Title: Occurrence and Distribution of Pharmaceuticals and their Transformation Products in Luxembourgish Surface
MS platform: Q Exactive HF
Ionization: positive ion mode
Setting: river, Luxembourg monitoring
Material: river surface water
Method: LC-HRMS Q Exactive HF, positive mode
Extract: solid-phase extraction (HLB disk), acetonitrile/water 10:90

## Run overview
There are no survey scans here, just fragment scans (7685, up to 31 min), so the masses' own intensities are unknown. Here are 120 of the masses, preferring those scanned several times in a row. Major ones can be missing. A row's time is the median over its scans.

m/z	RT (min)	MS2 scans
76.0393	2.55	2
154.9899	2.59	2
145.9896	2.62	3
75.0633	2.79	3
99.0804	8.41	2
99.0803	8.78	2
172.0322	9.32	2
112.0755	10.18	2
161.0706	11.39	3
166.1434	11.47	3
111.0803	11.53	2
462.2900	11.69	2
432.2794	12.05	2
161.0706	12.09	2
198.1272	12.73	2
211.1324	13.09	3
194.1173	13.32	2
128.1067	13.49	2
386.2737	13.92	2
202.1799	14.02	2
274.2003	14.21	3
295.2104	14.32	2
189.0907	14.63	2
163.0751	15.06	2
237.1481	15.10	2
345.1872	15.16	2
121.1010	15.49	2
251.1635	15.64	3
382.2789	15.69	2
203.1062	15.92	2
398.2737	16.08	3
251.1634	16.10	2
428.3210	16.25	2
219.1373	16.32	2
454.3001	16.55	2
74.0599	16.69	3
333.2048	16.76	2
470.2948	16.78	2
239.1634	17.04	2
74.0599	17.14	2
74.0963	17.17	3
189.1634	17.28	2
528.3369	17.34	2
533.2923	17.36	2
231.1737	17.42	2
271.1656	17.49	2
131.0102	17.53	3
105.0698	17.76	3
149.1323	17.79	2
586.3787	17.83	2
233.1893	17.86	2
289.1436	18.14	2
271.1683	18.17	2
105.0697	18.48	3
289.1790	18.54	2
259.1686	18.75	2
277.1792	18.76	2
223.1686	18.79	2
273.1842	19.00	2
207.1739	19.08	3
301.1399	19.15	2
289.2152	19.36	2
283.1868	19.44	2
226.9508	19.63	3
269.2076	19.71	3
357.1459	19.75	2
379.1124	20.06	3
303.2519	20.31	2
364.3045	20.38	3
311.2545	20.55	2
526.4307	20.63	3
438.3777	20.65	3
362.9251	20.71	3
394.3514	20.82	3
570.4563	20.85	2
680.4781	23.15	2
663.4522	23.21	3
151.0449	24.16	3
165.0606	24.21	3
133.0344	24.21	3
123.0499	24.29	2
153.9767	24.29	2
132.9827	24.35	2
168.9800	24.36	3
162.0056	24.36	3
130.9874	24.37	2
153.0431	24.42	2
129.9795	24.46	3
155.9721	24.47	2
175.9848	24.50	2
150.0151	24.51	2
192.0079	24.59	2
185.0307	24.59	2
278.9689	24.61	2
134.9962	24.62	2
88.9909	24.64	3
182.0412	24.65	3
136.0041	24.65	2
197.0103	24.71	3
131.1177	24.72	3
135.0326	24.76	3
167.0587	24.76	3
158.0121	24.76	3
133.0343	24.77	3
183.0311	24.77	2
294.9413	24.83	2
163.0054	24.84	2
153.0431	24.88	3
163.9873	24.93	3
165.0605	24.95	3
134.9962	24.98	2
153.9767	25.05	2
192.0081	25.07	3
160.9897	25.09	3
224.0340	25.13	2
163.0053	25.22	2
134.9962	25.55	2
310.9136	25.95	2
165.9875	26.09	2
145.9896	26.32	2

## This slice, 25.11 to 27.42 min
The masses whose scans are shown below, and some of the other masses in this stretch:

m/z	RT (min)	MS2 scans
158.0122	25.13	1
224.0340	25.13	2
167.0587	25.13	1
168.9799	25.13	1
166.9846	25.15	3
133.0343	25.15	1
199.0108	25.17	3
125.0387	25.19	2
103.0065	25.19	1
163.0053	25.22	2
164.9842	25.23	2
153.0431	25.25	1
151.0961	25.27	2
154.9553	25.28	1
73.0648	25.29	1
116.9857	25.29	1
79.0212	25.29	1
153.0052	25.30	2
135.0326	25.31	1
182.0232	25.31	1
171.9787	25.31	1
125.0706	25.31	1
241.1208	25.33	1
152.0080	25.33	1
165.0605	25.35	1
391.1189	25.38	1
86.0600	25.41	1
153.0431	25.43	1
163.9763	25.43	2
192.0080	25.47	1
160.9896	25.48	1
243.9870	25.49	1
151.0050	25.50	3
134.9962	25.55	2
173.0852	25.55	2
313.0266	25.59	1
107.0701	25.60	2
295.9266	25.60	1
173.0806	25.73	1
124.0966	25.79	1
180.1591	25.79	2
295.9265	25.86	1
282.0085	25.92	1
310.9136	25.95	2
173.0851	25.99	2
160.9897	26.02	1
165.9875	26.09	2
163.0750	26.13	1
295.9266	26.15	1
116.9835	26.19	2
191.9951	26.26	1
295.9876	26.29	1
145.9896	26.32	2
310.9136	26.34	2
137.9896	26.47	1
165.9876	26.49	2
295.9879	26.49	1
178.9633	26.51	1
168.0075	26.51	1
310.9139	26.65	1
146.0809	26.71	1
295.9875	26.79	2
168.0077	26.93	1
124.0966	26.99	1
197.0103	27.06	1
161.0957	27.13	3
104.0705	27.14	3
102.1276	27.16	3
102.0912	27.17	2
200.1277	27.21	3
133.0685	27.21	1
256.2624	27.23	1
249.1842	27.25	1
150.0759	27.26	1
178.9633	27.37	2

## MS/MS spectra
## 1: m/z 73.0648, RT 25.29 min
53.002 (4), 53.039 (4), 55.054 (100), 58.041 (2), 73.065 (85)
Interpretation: Likely formula C4H8O ([M+H]+, ion C4H9O+). Confidence 0.95. Likely class: Organooxygen compounds.
Ranked candidates for C4H8O [M+H]+:
- Butanone, CCC(C)=O 0.47
- 2-methylpropanal, CC(C)C=O 0.11
- other 0.42
Peak formulas, by exact mass:
- 55.054 C4H7+ (loss of H2O)
- 73.065 C4H9O+ (precursor)

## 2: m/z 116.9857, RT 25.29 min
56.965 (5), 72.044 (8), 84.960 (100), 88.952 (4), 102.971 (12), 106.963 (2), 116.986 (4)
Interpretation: Reads as inorganic or metal-containing ion. Confidence 0.80.

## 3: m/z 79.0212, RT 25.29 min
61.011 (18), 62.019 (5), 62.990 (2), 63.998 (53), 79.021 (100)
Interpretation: [M+H]+ of C2H6OS: Dimethyl sulfoxide, C[S+](C)[O-]. Confidence 0.90.
Ranked candidates for C2H6OS [M+H]+:
- Dimethyl sulfoxide, C[S+](C)[O-] 0.90
- other 0.10
Peak formulas, by exact mass:
- 61.011 C2H5S+ (loss of H2O)
- 79.021 C2H7OS+ (precursor)

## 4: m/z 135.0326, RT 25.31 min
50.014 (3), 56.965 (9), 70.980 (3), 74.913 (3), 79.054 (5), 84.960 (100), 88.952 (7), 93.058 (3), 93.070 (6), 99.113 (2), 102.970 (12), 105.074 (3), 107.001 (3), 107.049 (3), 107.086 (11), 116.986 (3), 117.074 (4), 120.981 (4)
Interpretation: Reads as calcium adduct ion (CaC3H11O3+). A better scan would help confirm this. Confidence 0.75.

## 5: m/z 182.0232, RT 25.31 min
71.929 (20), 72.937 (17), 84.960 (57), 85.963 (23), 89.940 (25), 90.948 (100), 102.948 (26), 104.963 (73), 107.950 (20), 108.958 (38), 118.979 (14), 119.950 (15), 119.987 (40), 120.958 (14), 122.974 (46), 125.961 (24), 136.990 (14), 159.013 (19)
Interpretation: Reads as inorganic or metal-containing ion. Confidence 0.80.

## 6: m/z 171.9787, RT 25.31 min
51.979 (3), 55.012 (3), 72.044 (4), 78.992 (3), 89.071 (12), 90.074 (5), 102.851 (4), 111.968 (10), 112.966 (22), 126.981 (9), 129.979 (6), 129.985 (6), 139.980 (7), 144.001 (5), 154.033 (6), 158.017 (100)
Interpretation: Reads as magnesium adduct ion (MgC3H4N2O3S+). Confidence 0.59.

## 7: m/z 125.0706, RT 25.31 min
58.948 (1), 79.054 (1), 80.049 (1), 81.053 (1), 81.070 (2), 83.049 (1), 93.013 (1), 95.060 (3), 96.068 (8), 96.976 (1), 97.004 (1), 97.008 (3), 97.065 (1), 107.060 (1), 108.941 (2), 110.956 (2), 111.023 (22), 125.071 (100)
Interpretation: Tentative composition C6H9N2O+.

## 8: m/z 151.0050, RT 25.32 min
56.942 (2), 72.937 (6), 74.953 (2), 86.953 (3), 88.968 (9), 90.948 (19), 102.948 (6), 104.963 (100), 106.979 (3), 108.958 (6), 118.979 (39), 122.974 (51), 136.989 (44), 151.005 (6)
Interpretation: Reads as inorganic or metal-containing ion. Confidence 0.80.

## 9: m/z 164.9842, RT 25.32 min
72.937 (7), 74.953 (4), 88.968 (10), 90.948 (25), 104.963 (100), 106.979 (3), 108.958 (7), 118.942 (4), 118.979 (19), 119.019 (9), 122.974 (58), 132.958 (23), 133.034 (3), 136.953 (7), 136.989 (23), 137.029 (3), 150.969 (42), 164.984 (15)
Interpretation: Reads as inorganic or metal-containing ion. Confidence 0.80.

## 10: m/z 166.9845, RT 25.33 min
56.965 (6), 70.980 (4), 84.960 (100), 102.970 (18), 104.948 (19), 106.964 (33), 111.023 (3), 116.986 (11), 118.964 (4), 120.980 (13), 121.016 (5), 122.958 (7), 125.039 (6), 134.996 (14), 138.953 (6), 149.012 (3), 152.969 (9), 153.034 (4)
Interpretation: Reads as inorganic or metal-containing ion. Confidence 0.80.

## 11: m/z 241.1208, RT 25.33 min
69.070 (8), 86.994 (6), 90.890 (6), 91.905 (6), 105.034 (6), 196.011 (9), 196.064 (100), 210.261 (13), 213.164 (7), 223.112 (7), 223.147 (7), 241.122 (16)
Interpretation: Mass differences fit C2H7N to 196.064. Low-mass fragments fit 69.070 C5H9+. No confident formula. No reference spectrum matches.

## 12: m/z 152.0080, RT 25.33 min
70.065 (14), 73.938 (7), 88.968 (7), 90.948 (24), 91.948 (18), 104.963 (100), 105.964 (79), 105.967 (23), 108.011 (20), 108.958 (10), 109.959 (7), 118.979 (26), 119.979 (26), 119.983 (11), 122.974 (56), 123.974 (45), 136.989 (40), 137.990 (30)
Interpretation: Reads as inorganic or metal-containing ion. Confidence 0.80.

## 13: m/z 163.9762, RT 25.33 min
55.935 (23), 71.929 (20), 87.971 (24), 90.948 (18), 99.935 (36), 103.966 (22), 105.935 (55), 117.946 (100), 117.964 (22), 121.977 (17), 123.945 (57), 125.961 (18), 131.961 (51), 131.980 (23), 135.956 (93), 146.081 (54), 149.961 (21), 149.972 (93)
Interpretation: Reads as inorganic or metal-containing ion. Confidence 0.80.

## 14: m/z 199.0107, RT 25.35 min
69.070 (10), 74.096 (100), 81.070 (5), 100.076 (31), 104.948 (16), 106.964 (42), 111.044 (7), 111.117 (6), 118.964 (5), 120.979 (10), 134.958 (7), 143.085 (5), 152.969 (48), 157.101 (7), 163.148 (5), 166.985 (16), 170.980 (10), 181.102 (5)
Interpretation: Reads as nickel adduct ion (NiC4H13O5+). Confidence 0.73.

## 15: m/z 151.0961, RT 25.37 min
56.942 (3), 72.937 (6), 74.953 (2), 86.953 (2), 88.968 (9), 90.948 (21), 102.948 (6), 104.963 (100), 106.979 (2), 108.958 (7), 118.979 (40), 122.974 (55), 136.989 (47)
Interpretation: Likely formula C6H14O4 ([M+H]+, ion C6H15O4+). Much of the strong signal is not assigned to this ion.

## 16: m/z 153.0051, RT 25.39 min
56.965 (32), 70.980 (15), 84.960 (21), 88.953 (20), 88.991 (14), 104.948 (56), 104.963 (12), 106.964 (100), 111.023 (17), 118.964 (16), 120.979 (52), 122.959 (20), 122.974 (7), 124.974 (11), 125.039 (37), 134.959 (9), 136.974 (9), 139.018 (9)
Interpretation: Reads as inorganic or metal-containing ion. Confidence 0.80.

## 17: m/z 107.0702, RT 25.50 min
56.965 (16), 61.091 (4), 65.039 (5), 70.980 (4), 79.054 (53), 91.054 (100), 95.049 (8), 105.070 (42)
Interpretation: No confident formula. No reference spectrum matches.

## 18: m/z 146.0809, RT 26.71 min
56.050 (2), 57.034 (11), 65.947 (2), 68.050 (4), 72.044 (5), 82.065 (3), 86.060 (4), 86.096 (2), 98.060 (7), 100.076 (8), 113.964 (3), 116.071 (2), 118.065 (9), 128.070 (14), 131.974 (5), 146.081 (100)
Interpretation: Likely formula C6H11NO3 ([M+H]+, ion C6H12NO3+). Confidence 0.73.
Peak formulas, by exact mass:
- 56.050 C3H6N+ (loss of C3H6O3)
- 57.034 C3H5O+ (loss of C3H7NO2)
- 68.050 C4H6N+ (loss of C2H6O3)
- 72.044 C3H6NO+ (loss of C3H6O2)
- 82.065 C5H8N+ (loss of CH2O2 + H2O)
- 86.060 C4H8NO+ (loss of C2H4O2)
- 98.060 C5H8NO+ (loss of CH4O2)
- 100.076 C5H10NO+ (loss of CH2O2)
- 116.071 C5H10NO2+ (loss of CH2O)
- 128.070 C6H10NO2+ (loss of H2O)
- 146.081 C6H12NO3+ (precursor)

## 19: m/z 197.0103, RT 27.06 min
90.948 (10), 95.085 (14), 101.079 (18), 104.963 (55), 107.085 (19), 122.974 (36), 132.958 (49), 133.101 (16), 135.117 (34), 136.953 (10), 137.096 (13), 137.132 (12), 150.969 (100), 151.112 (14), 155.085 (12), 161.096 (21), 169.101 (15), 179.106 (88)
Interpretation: Mass differences fit C2H6O to 150.969. No confident formula. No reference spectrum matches.

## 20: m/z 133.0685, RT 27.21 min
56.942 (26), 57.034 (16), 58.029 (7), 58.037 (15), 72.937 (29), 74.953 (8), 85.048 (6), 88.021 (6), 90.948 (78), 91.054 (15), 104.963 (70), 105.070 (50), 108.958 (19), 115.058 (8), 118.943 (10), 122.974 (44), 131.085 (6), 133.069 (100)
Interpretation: Mass differences fit C2H5NO2 to 58.037. Low-mass fragments fit 57.034 C3H5O+. No confident formula. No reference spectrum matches.

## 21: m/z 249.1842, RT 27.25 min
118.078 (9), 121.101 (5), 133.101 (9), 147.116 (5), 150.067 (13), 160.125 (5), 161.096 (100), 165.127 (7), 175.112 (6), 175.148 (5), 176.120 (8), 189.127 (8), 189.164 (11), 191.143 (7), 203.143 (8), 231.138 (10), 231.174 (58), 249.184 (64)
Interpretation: Ion formula C16H25O2+; adduct and structure open. Confidence 1.00.
Peak formulas, by exact mass:
- 121.101 C9H13+
- 133.101 C10H13+
- 147.116 C11H15+
- 161.096 C11H13O+ (loss of C5H12O)
- 165.127 C11H17O+ (loss of C5H8O)
- 175.112 C12H15O+ (loss of C4H10O)
- 175.148 C13H19+ (loss of C3H6O2)
- 189.127 C13H17O+ (loss of C3H8O)
- 189.164 C14H21+ (loss of C2H4O2)
- 191.143 C13H19O+ (loss of C3H6O)
- 203.143 C14H19O+ (loss of C2H6O)
- 231.174 C16H23O+ (loss of H2O)
- 249.184 C16H25O2+ (precursor)

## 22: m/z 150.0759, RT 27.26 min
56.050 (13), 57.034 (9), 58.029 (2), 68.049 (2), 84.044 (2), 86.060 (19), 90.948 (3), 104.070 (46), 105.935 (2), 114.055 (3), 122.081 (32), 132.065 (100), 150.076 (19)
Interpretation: Likely formula C5H11NO4 ([M+H]+, ion C5H12NO4+). Confidence 0.99.
Ranked candidates for C5H11NO4 [M+H]+:
- N-[1,3-dihydroxy-2-(hydroxymethyl)propan-2-yl]formamide, O=CNC(CO)(CO)CO 0.17
- N-(2,3,4-trihydroxybutyl)formamide, O=CNCC(O)C(O)CO 0.06
- other 0.77
Peak formulas, by exact mass:
- 56.050 C3H6N+ (loss of C2H6O4)
- 57.034 C3H5O+ (loss of C2H7NO3)
- 86.060 C4H8NO+ (loss of CH2O2 + H2O)
- 104.070 C4H10NO2+ (loss of CH2O2)
- 122.081 C4H12NO3+ (loss of CO)
- 132.065 C5H10NO3+ (loss of H2O)
- 150.076 C5H12NO4+ (precursor)

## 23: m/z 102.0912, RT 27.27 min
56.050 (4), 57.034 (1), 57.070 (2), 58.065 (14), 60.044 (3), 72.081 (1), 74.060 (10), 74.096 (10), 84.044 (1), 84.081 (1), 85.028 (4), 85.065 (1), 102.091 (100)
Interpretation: Ion formula C5H12NO+; adduct and structure open. Confidence 1.00.
Peak formulas, by exact mass:
- 56.050 C3H6N+ (loss of C2H6O)
- 57.034 C3H5O+ (loss of C2H7N)
- 57.070 C4H9+ (loss of CH3NO)
- 58.065 C3H8N+ (loss of C2H4O)
- 60.044 C2H6NO+ (loss of C3H6)
- 72.081 C4H10N+ (loss of CH2O)
- 74.060 C3H8NO+ (loss of C2H4)
- 74.096 C4H12N+ (loss of CO)
- 84.081 C5H10N+ (loss of H2O)
- 85.065 C5H9O+ (loss of NH3)
- 102.091 C5H12NO+ (precursor)

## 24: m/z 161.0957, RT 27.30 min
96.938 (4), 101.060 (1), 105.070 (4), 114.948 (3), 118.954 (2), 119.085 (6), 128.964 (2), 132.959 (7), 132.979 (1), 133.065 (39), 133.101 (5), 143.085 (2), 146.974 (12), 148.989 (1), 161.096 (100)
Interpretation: Ion formula C11H13O+; adduct and structure open. Confidence 1.00.
Peak formulas, by exact mass:
- 105.070 C8H9+ (loss of C3H4O)
- 119.085 C9H11+ (loss of C2H2O)
- 133.065 C9H9O+ (loss of C2H4)
- 133.101 C10H13+ (loss of CO)
- 143.085 C11H11+ (loss of H2O)
- 161.096 C11H13O+ (precursor)

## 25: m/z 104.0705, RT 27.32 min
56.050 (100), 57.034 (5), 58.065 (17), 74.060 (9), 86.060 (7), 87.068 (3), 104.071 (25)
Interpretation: Ion formula C4H10NO2+; adduct and structure open. Confidence 1.00.
Peak formulas, by exact mass:
- 56.050 C3H6N+ (loss of CH4O2)
- 57.034 C3H5O+ (loss of CH5NO)
- 58.065 C3H8N+ (loss of CH2O2)
- 74.060 C3H8NO+ (loss of CH2O)
- 86.060 C4H8NO+ (loss of H2O)
- 104.071 C4H10NO2+ (precursor)

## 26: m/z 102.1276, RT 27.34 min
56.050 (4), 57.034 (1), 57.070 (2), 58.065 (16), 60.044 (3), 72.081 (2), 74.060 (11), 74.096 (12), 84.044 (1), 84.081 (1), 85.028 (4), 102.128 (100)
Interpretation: Likely formula C6H15N ([M+H]+, ion C6H16N+). Confidence 0.98. Likely class: Organonitrogen compounds.
Ranked candidates for C6H15N [M+H]+:
- Triethylamine, CCN(CC)CC 0.44
- other 0.56
Peak formulas, by exact mass:
- 57.070 C4H9+ (loss of C2H7N)
- 58.065 C3H8N+ (loss of C3H8)
- 72.081 C4H10N+ (loss of C2H6)
- 74.096 C4H12N+ (loss of C2H4)
- 102.128 C6H16N+ (precursor)

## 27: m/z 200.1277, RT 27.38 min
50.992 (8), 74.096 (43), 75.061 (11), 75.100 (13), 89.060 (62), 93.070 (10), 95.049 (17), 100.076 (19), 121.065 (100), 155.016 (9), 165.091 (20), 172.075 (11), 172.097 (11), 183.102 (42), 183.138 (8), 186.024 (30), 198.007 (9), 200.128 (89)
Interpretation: Ion formula C10H18NO3+; adduct and structure open. Confidence 0.99. Likely class: Phenol ethers.
Peak formulas, by exact mass:
- 89.060 C4H9O2+
- 93.070 C7H9+
- 95.049 C6H7O+
- 121.065 C8H9O+
- 165.091 C10H13O2+ (loss of H2O + NH3)
- 172.097 C8H14NO3+ (loss of C2H4)
- 183.102 C10H15O3+ (loss of NH3)
- 200.128 C10H18NO3+ (precursor)

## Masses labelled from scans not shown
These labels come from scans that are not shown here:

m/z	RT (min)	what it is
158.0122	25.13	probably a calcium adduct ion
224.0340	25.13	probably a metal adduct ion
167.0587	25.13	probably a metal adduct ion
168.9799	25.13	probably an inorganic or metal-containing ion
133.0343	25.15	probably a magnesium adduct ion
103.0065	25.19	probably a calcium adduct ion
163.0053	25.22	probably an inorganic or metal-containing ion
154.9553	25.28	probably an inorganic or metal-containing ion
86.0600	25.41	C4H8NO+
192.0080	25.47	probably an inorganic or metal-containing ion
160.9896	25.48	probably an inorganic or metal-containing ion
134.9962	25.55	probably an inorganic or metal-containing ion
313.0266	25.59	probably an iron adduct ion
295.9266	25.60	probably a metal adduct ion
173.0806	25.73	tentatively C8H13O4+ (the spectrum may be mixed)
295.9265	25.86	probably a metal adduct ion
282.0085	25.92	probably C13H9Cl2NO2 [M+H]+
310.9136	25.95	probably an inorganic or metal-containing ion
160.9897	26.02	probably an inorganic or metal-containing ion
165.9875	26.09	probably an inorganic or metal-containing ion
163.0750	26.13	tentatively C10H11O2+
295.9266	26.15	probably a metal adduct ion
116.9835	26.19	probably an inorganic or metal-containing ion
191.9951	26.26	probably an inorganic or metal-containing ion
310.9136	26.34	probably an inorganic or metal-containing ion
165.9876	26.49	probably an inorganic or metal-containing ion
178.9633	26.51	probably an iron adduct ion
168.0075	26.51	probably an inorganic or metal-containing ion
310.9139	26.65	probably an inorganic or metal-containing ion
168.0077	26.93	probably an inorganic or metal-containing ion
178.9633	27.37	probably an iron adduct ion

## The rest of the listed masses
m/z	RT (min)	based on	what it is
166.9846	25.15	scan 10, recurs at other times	probably an inorganic or metal-containing ion (perhaps background, or a peak's tail)
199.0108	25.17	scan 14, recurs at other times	probably a nickel adduct ion (perhaps background, or a peak's tail)
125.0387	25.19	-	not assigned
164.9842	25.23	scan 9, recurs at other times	probably an inorganic or metal-containing ion (perhaps background, or a peak's tail)
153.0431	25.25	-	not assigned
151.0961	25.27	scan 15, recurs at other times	probably C6H14O4 [M+H]+ (the spectrum may be mixed) (perhaps background, or a peak's tail)
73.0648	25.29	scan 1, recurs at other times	probably C4H8O [M+H]+ (perhaps background, or a peak's tail)
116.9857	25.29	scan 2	probably an inorganic or metal-containing ion
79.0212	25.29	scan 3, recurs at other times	Dimethyl sulfoxide, C2H6OS [M+H]+, usually a lab contaminant (perhaps background, or a peak's tail)
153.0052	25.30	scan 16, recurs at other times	probably an inorganic or metal-containing ion (perhaps background, or a peak's tail)
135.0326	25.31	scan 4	probably a calcium adduct ion
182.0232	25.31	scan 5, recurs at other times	probably an inorganic or metal-containing ion (perhaps background, or a peak's tail)
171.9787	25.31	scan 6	probably a magnesium adduct ion
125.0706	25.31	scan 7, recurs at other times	tentatively C6H9N2O+ (perhaps background, or a peak's tail)
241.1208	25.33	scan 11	not assigned
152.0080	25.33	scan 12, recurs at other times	probably an inorganic or metal-containing ion (perhaps background, or a peak's tail)
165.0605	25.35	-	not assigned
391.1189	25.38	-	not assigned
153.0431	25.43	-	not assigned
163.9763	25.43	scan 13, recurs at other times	probably an inorganic or metal-containing ion (perhaps background, or a peak's tail)
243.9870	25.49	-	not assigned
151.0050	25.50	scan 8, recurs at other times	probably an inorganic or metal-containing ion (perhaps background, or a peak's tail)
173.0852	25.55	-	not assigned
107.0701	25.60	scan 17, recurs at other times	not assigned (perhaps background, or a peak's tail)
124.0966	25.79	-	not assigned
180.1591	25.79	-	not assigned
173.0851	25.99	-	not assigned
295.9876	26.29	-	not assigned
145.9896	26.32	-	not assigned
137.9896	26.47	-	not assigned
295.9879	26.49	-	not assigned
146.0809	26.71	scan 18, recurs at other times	probably C6H11NO3 [M+H]+ (perhaps background, or a peak's tail)
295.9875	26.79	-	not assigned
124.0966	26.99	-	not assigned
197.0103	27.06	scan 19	not assigned
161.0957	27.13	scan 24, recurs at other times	C11H13O+ (perhaps background, or a peak's tail)
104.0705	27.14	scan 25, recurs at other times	C4H10NO2+ (perhaps background, or a peak's tail)
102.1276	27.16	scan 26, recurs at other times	probably C6H15N [M+H]+ (perhaps background, or a peak's tail)
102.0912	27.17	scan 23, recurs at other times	C5H12NO+ (perhaps background, or a peak's tail)
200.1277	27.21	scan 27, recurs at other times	C10H18NO3+ (perhaps background, or a peak's tail)
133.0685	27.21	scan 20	not assigned
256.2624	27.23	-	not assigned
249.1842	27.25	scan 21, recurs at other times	C16H25O2+ (perhaps background, or a peak's tail)
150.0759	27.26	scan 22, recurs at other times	probably C5H11NO4 [M+H]+ (perhaps background, or a peak's tail)